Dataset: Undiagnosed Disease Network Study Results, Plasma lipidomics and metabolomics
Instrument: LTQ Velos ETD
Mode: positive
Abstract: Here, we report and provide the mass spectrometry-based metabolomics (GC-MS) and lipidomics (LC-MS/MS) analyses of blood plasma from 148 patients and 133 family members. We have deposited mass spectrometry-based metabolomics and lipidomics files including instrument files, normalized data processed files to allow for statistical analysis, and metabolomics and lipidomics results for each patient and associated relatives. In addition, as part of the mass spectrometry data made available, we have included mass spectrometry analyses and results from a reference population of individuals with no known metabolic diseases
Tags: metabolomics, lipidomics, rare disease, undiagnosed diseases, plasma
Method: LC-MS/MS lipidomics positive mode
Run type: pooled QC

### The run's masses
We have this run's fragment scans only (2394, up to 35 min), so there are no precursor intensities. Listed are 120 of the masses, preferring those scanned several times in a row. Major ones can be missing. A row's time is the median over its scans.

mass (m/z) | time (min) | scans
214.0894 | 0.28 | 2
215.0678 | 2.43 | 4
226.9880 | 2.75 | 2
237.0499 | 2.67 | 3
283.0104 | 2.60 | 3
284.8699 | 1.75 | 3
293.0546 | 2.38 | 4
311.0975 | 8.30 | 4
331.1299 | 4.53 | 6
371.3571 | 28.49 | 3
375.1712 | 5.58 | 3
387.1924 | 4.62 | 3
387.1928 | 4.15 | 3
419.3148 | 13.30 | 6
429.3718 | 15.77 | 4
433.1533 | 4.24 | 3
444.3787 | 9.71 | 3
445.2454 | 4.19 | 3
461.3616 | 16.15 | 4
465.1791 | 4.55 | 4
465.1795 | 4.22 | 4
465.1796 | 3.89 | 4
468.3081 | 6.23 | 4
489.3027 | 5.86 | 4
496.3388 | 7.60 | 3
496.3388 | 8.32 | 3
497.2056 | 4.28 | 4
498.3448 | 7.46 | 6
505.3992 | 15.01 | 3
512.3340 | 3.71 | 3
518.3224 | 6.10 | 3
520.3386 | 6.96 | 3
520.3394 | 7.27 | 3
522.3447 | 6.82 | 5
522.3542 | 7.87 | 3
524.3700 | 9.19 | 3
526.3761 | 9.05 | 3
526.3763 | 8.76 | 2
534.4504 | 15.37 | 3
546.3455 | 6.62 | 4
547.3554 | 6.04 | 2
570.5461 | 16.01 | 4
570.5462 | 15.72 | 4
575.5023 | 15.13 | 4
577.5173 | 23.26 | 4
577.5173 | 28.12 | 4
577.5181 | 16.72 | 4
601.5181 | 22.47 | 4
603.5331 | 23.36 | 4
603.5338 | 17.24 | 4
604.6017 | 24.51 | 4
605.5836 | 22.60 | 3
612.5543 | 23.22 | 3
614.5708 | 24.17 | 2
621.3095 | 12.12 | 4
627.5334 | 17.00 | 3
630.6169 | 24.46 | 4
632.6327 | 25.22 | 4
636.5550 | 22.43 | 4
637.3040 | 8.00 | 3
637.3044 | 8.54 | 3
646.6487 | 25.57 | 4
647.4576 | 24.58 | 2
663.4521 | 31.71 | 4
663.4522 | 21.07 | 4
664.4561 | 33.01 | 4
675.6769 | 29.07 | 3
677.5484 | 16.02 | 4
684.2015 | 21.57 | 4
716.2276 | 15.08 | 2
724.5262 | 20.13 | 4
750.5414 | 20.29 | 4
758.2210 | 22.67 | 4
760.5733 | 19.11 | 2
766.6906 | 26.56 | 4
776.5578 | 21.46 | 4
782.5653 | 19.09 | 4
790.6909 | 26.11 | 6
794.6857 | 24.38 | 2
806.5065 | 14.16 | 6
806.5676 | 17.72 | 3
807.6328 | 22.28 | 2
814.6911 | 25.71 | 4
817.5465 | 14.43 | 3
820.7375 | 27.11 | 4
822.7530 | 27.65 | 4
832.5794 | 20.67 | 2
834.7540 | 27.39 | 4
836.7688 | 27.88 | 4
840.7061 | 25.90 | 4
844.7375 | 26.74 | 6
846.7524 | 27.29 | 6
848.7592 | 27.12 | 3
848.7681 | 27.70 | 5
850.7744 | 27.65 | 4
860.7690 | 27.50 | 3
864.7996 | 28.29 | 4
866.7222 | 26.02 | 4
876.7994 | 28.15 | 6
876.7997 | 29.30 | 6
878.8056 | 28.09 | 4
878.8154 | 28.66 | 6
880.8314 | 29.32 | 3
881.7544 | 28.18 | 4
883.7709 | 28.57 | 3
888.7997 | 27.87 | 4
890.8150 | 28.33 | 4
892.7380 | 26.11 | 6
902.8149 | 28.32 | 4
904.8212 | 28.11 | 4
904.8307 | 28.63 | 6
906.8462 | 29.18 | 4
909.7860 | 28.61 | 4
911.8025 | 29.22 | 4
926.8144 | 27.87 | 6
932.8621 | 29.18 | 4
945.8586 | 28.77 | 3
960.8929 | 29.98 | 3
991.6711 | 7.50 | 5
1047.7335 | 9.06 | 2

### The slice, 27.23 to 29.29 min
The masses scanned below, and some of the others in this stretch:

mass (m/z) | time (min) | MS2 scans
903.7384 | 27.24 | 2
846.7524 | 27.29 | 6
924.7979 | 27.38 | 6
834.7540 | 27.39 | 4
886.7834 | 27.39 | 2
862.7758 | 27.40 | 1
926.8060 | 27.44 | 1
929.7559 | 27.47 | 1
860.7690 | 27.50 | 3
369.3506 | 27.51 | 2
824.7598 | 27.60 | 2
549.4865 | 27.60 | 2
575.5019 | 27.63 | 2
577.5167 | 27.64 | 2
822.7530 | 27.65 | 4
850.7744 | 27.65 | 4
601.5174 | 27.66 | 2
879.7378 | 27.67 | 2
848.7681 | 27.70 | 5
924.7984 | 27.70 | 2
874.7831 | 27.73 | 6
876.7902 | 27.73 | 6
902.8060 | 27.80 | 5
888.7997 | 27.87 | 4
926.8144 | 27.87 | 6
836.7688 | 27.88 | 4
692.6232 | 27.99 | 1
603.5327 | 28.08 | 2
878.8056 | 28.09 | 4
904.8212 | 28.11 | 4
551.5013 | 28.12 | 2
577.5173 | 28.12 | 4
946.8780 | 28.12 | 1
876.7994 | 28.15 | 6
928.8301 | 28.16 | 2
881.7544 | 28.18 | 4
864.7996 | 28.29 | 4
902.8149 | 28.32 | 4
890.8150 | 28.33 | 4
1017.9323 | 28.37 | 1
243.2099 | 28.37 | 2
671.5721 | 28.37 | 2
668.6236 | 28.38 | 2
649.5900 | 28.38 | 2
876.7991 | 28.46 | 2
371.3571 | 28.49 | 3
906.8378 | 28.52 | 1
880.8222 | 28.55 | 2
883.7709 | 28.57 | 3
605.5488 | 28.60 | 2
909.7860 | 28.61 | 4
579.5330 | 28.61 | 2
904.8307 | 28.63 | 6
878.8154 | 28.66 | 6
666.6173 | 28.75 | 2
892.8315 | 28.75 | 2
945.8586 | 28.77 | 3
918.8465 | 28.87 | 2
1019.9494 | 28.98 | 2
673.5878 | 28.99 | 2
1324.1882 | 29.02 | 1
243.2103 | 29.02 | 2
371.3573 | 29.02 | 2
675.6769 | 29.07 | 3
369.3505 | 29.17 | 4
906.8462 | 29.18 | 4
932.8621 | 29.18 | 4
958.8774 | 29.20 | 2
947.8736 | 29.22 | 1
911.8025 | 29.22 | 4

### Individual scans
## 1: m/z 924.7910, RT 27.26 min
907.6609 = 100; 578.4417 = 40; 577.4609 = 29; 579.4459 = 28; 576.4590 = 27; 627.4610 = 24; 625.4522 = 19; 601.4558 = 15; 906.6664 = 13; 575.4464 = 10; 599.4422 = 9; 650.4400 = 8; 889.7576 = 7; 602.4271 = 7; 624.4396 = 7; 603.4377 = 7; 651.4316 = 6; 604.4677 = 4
Ion formula C59H104NO6+; adduct and structure open. What was isolated is the M+2 isotope of that ion.

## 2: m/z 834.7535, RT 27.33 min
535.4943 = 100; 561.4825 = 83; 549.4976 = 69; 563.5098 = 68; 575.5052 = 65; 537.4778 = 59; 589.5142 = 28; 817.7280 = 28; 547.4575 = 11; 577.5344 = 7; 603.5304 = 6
Ion formula C52H100NO6+; adduct and structure open.

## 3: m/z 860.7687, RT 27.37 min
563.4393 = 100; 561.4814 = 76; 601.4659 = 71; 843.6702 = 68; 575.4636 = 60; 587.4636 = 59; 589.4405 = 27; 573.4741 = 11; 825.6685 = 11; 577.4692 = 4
Tentative composition C54H102NO6+. Some main peaks are unassigned, so the spectrum may be mixed.

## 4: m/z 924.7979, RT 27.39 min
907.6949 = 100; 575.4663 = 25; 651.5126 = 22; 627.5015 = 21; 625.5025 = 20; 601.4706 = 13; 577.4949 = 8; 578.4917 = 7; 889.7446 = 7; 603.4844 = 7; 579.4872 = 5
Tentative composition C59H106NO6+. Some main peaks are unassigned, so the spectrum may be mixed.

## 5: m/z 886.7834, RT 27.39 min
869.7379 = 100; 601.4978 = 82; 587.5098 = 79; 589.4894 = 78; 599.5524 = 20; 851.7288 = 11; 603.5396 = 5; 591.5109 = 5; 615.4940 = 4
Ion formula C56H104NO6+; adduct and structure open. This scan alone may not settle the call. Some main peaks are unassigned, so the spectrum may be mixed.

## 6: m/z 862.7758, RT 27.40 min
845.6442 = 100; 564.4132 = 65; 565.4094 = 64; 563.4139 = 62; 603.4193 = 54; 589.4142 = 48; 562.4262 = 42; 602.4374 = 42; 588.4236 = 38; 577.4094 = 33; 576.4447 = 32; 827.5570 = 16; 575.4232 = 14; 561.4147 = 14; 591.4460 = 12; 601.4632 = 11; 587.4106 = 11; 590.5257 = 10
Tentative composition C54H102NO6+. What was isolated is the M+2 isotope of that ion.

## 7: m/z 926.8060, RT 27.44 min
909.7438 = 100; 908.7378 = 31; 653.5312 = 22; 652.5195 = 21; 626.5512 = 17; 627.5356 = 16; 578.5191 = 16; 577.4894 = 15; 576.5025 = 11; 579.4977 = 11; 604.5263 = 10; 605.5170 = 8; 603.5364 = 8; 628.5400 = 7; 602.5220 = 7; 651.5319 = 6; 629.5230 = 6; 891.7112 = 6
Ion formula C59H106NO6+; adduct and structure open. What was isolated is the M+2 isotope of that ion.

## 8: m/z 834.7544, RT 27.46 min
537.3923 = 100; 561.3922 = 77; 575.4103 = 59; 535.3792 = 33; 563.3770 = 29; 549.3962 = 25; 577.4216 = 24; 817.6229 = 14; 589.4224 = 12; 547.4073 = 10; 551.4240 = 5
Ion formula C52H100NO6+; adduct and structure open. This scan alone may not settle the call. Some main peaks are unassigned, so the spectrum may be mixed.

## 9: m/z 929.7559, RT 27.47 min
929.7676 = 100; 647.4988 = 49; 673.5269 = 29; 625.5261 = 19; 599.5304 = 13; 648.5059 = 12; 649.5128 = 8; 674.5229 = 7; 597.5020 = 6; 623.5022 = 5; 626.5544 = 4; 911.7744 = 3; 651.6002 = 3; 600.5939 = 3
Ion C59H102NaO6+, likely [M+Na]+ of C59H102O6; structure open.

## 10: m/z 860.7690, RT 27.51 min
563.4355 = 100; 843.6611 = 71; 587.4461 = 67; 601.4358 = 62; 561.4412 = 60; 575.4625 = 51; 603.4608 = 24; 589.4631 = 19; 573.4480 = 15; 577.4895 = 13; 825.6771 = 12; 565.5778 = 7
Tentative composition C54H102NO6+. This scan alone may not settle the call. Some main peaks are unassigned, so the spectrum may be mixed.

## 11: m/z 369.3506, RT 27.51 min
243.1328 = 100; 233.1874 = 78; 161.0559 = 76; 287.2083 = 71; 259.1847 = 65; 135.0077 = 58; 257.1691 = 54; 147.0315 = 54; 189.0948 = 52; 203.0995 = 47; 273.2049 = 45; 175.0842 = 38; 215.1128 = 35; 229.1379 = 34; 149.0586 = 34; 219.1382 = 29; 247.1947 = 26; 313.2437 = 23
Ion formula C27H45+; adduct and structure open. This scan alone may not settle the call. Some main peaks are unassigned, so the spectrum may be mixed.

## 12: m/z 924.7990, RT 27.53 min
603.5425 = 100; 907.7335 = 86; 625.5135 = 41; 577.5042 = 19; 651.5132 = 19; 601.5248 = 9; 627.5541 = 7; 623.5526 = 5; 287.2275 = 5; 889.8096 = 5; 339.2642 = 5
Ion formula C59H106NO6+; adduct and structure open. This scan alone may not settle the call.

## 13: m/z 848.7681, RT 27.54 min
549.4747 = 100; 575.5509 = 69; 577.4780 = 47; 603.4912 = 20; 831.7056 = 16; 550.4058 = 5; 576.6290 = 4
Ion formula C53H102NO6+; adduct and structure open.

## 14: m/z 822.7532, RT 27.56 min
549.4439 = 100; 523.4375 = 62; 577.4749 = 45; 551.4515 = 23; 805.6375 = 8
Tentative composition C51H100NO6+. Some main peaks are unassigned, so the spectrum may be mixed.

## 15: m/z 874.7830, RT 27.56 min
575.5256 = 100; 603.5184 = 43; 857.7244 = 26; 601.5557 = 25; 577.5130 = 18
Tentative composition C55H104NO6+.
Peaks: 575.5256 C34H71O6+; 601.5557 C40H73O3+

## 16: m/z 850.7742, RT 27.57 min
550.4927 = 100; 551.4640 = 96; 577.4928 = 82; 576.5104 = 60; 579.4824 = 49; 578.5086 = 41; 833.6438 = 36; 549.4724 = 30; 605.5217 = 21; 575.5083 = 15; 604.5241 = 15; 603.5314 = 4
Ion formula C53H102NO6+; adduct and structure open. What was isolated is the M+2 isotope of that ion.

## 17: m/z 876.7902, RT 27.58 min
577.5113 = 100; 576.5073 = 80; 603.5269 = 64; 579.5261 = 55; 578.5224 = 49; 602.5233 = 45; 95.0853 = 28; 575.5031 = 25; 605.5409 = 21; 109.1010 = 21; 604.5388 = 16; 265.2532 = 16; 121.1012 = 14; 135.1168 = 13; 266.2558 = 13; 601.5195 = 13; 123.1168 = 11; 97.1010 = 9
Tentative composition C55H104NO6+. What was isolated is the M+2 isotope of that ion.

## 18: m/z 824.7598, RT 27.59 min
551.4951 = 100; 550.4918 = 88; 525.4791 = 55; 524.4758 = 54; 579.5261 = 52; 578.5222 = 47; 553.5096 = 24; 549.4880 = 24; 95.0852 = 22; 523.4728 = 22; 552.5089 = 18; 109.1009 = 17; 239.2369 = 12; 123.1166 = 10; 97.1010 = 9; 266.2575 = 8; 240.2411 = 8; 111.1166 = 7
Ion formula C51H100NO6+; adduct and structure open. What was isolated is the M+2 isotope of that ion.

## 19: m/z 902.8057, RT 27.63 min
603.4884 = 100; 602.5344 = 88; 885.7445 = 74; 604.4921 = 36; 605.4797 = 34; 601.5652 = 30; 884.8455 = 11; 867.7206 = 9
Tentative composition C57H106NO6+. What was isolated is the M+2 isotope of that ion.

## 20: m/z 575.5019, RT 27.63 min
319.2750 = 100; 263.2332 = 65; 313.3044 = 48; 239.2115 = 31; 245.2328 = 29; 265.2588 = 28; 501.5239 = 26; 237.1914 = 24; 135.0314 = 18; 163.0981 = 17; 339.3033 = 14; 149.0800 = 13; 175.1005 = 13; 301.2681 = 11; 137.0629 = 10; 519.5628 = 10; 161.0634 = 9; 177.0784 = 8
Tentative composition C37H67O4+. Some main peaks are unassigned, so the spectrum may be mixed.

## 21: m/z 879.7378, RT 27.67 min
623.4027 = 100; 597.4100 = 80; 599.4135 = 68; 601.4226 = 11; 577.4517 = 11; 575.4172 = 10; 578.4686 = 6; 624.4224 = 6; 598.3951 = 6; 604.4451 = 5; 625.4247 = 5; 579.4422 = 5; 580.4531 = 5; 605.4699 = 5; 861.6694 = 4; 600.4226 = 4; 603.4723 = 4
Ion formula C55H100NaO6+; adduct and structure open. This scan alone may not settle the call.

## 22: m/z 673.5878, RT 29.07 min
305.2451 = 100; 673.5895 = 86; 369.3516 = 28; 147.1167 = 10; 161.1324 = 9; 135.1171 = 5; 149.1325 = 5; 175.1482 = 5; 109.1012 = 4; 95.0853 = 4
Ion C45H78NaO2+, likely [M+Na]+ of C45H78O2; structure open. Class: Steroids and steroid derivatives.
Peaks: 95.0853 C7H11+; 109.1012 C8H13+; 135.1171 C10H15+; 147.1167 C11H15+; 149.1325 C11H17+; 161.1324 C12H17+; 175.1482 C13H19+; 305.2451 C18H34NaO2+; 369.3516 C27H45+; 673.5895 C45H78NaO2+ precursor

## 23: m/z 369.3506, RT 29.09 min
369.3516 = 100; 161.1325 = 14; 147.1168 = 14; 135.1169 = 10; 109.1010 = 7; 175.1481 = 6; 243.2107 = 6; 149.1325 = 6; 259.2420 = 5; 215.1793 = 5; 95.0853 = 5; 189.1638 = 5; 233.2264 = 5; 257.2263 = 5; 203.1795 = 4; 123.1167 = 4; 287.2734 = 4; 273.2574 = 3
Ion formula C27H45+; adduct and structure open. Class: Steroids and steroid derivatives.
Peaks: 95.0853 C7H11+; 109.1010 C8H13+; 123.1167 C9H15+; 135.1169 C10H15+; 147.1168 C11H15+; 149.1325 C11H17+; 161.1325 C12H17+; 175.1481 C13H19+; 189.1638 C14H21+; 203.1795 C15H23+; 215.1793 C16H23+; 233.2264 C17H29+; 243.2107 C18H27+; 257.2263 C19H29+; 259.2420 C19H31+; 273.2574 C20H33+ (C7H12 lost); 287.2734 C21H35+ (C6H10 lost); 369.3516 C27H45+ precursor

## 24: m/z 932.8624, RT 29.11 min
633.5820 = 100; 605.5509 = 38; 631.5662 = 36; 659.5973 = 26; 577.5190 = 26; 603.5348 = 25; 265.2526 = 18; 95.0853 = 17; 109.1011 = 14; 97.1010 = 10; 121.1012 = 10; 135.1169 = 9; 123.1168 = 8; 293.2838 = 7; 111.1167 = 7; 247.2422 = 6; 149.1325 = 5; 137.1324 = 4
Lipid: TG 56:2 (C59H110O6, [M+NH4]+).
Peaks: 95.0853 C7H11+; 97.1010 C7H13+; 109.1011 C8H13+; 111.1167 C8H15+; 121.1012 C9H13+; 123.1168 C9H15+; 135.1169 C10H15+; 137.1324 C10H17+; 149.1325 C11H17+; 247.2422 C18H31+; 265.2526 C18H33O+; 293.2838 C20H37O+; 577.5190 C37H69O4+; 603.5348 C39H71O4+; 605.5509 C39H73O4+; 631.5662 C41H75O4+; 633.5820 C41H77O4+; 659.5973 C43H79O4+

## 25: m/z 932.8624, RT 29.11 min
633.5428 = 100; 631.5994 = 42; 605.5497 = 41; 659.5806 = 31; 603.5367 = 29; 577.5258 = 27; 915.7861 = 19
Ion C59H114NO6+, likely [M+NH4]+ of C59H110O6; structure open. Class: Glycerolipids.
Peaks: 603.5367 C39H71O4+; 605.5497 C39H73O4+; 633.5428 C40H73O5+

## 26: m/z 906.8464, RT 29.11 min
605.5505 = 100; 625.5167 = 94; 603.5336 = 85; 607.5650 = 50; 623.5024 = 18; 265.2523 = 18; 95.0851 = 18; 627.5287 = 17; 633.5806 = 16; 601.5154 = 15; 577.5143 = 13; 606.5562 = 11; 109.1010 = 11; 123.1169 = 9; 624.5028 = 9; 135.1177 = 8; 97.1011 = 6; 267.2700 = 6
Lipid: TG 54:1 (C57H108O6, [M+NH4]+). Only the total of carbons and double bonds is known.
Peaks: 95.0851 C7H11+; 97.1011 C7H13+; 109.1010 C8H13+; 123.1169 C9H15+; 135.1177 C10H15+; 265.2523 C18H33O+; 605.5505 C39H73O4+; 607.5650 C39H75O4+; 633.5806 C41H77O4+

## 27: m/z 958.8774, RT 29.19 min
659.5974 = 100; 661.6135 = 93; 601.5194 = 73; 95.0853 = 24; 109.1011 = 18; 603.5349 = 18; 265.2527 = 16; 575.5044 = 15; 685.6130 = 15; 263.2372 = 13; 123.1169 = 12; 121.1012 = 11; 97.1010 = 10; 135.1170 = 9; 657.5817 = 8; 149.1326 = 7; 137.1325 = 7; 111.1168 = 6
[M+NH4]+ of TG 58:3, C61H112O6 (rule-based lipid annotation). Sum composition; the individual chains are not resolved.
Peaks: 95.0853 C7H11+; 97.1010 C7H13+; 109.1011 C8H13+; 111.1168 C8H15+; 121.1012 C9H13+; 123.1169 C9H15+; 135.1170 C10H15+; 137.1325 C10H17+; 149.1326 C11H17+; 263.2372 C18H31O+; 265.2527 C18H33O+; 575.5044 C37H67O4+; 601.5194 C39H69O4+; 603.5349 C39H71O4+; 657.5817 C43H77O4+; 659.5974 C43H79O4+; 661.6135 C43H81O4+; 685.6130 C45H81O4+

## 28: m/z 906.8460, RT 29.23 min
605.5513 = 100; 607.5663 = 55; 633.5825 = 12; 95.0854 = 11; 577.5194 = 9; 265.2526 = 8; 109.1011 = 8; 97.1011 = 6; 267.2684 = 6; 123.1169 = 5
[M+NH4]+ of TG 54:1, C57H108O6 (rule-based lipid annotation). Only the total of carbons and double bonds is known.
Peaks: 95.0854 C7H11+; 97.1011 C7H13+; 109.1011 C8H13+; 123.1169 C9H15+; 265.2526 C18H33O+; 267.2684 C18H35O+; 577.5194 C37H69O4+; 605.5513 C39H73O4+; 607.5663 C39H75O4+; 633.5825 C41H77O4+

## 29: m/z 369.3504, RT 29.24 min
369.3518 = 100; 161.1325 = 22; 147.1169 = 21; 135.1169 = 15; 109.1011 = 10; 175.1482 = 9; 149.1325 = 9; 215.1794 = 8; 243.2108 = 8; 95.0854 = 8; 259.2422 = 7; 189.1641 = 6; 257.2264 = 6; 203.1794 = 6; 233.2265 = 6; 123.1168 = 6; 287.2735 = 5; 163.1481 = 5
Ion formula C27H45+; adduct and structure open. Class: Steroids and steroid derivatives.
Peaks: 95.0854 C7H11+; 109.1011 C8H13+; 123.1168 C9H15+; 135.1169 C10H15+; 147.1169 C11H15+; 149.1325 C11H17+; 161.1325 C12H17+; 163.1481 C12H19+; 175.1482 C13H19+; 189.1641 C14H21+; 203.1794 C15H23+; 215.1794 C16H23+; 233.2265 C17H29+; 243.2108 C18H27+; 257.2264 C19H29+; 259.2422 C19H31+; 287.2735 C21H35+ (C6H10 lost); 369.3518 C27H45+ precursor

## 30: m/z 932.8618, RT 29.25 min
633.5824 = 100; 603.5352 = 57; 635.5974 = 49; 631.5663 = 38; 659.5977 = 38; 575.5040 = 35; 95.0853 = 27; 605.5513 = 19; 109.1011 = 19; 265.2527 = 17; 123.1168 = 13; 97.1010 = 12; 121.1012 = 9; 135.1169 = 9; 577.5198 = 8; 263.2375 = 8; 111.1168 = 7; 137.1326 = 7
Level 3: TG 56:2 | C59H110O6 | [M+NH4]+.
Peaks: 95.0853 C7H11+; 97.1010 C7H13+; 109.1011 C8H13+; 111.1168 C8H15+; 121.1012 C9H13+; 123.1168 C9H15+; 135.1169 C10H15+; 137.1326 C10H17+; 263.2375 C18H31O+; 265.2527 C18H33O+; 575.5040 C37H67O4+; 577.5198 C37H69O4+; 603.5352 C39H71O4+; 605.5513 C39H73O4+; 631.5663 C41H75O4+; 633.5824 C41H77O4+; 635.5974 C41H79O4+; 659.5977 C43H79O4+

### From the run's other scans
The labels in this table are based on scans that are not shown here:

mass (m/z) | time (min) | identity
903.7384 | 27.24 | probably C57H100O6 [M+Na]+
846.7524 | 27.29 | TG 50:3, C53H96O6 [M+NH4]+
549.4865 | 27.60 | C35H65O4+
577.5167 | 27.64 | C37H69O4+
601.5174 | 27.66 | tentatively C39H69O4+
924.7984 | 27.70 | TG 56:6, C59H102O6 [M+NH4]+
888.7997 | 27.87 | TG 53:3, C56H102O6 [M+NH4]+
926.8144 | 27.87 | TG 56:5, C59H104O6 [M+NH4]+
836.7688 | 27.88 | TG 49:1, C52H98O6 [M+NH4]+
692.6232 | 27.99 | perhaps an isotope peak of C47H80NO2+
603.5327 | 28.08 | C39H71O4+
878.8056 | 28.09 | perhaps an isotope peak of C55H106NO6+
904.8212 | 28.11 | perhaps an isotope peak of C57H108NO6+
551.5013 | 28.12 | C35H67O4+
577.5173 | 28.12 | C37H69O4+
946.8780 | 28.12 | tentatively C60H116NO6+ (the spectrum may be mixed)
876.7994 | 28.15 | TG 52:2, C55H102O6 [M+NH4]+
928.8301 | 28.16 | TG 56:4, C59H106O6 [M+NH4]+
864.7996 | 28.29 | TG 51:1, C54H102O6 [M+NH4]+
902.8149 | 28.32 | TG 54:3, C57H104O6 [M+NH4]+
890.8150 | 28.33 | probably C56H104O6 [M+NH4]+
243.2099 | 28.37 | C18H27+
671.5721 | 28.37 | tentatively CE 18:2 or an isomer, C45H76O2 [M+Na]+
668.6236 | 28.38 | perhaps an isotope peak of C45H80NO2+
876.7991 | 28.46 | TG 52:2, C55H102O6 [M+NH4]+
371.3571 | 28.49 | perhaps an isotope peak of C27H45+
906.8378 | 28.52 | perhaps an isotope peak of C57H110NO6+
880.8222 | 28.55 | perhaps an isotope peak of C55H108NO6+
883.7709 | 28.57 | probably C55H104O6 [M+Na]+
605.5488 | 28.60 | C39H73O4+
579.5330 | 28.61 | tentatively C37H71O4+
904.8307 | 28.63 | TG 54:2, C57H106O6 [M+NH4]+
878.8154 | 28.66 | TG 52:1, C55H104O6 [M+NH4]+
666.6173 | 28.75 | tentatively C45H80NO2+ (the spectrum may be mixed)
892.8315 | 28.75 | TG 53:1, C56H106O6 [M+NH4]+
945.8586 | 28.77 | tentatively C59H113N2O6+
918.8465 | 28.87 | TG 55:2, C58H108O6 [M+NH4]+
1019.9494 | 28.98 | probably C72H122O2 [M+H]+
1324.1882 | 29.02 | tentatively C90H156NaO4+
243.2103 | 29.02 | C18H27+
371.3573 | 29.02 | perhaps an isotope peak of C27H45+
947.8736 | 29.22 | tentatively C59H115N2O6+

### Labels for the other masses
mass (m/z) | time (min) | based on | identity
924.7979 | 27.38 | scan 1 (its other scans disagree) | perhaps an isotope peak of C59H104NO6+
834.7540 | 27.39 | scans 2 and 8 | probably C52H100NO6+
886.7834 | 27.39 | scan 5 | probably C56H104NO6+ (the spectrum may be mixed)
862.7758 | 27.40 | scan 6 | perhaps an isotope peak of C54H102NO6+
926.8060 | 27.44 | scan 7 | perhaps an isotope peak of C59H106NO6+
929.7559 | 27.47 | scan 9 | probably C59H102O6 [M+Na]+
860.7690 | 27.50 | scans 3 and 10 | tentatively C54H102NO6+ (the spectrum may be mixed)
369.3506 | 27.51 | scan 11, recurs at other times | probably C27H45+ (the spectrum may be mixed) (perhaps background, or a peak's tail)
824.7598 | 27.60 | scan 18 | perhaps an isotope peak of C51H100NO6+
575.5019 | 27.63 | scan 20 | tentatively C37H67O4+ (the spectrum may be mixed)
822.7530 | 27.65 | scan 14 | tentatively C51H100NO6+ (the spectrum may be mixed)
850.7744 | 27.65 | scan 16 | perhaps an isotope peak of C53H102NO6+
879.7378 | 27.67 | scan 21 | probably C55H100NaO6+
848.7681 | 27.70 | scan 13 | probably C53H102NO6+
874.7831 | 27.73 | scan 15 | tentatively C55H104NO6+
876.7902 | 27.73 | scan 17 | perhaps an isotope peak of C55H104NO6+
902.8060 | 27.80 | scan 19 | perhaps an isotope peak of C57H106NO6+
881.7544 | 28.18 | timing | probably [M+Na]+ of the molecule that gives 876.7994 (TG 52:2)
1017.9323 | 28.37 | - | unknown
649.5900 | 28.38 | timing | probably [M+H]+ of the molecule that gives 671.5721 (tentatively CE 18:2 or an isomer)
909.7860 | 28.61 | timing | probably [M+Na]+ of the molecule that gives 904.8307 (TG 54:2)
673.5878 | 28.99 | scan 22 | probably C45H78O2 [M+Na]+
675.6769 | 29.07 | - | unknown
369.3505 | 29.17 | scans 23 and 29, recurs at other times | C27H45+ (perhaps background, or a peak's tail)
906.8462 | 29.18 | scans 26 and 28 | TG 54:1, C57H108O6 [M+NH4]+
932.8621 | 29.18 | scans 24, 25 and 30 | TG 56:2, C59H110O6 [M+NH4]+
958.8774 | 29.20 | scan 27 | TG 58:3, C61H112O6 [M+NH4]+
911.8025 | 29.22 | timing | probably [M+Na]+ of the molecule that gives 906.8462 (TG 54:1)

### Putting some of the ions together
- At 28.15 min, 2 masses probably come from one molecule, TG 52:2 (C55H102O6): 876.7994 [M+NH4]+ and 881.7544 [M+Na]+.
- At 28.37 min, 2 masses probably come from one molecule, tentatively CE 18:2 or an isomer (C45H76O2): 671.5721 [M+Na]+ and 649.5900 [M+H]+.
- At 28.63 min, 2 masses probably come from one molecule, TG 54:2 (C57H106O6): 904.8307 [M+NH4]+ and 909.7860 [M+Na]+.
- At 29.18 min, 2 masses probably come from one molecule, TG 54:1 (C57H108O6): 906.8462 [M+NH4]+ and 911.8025 [M+Na]+.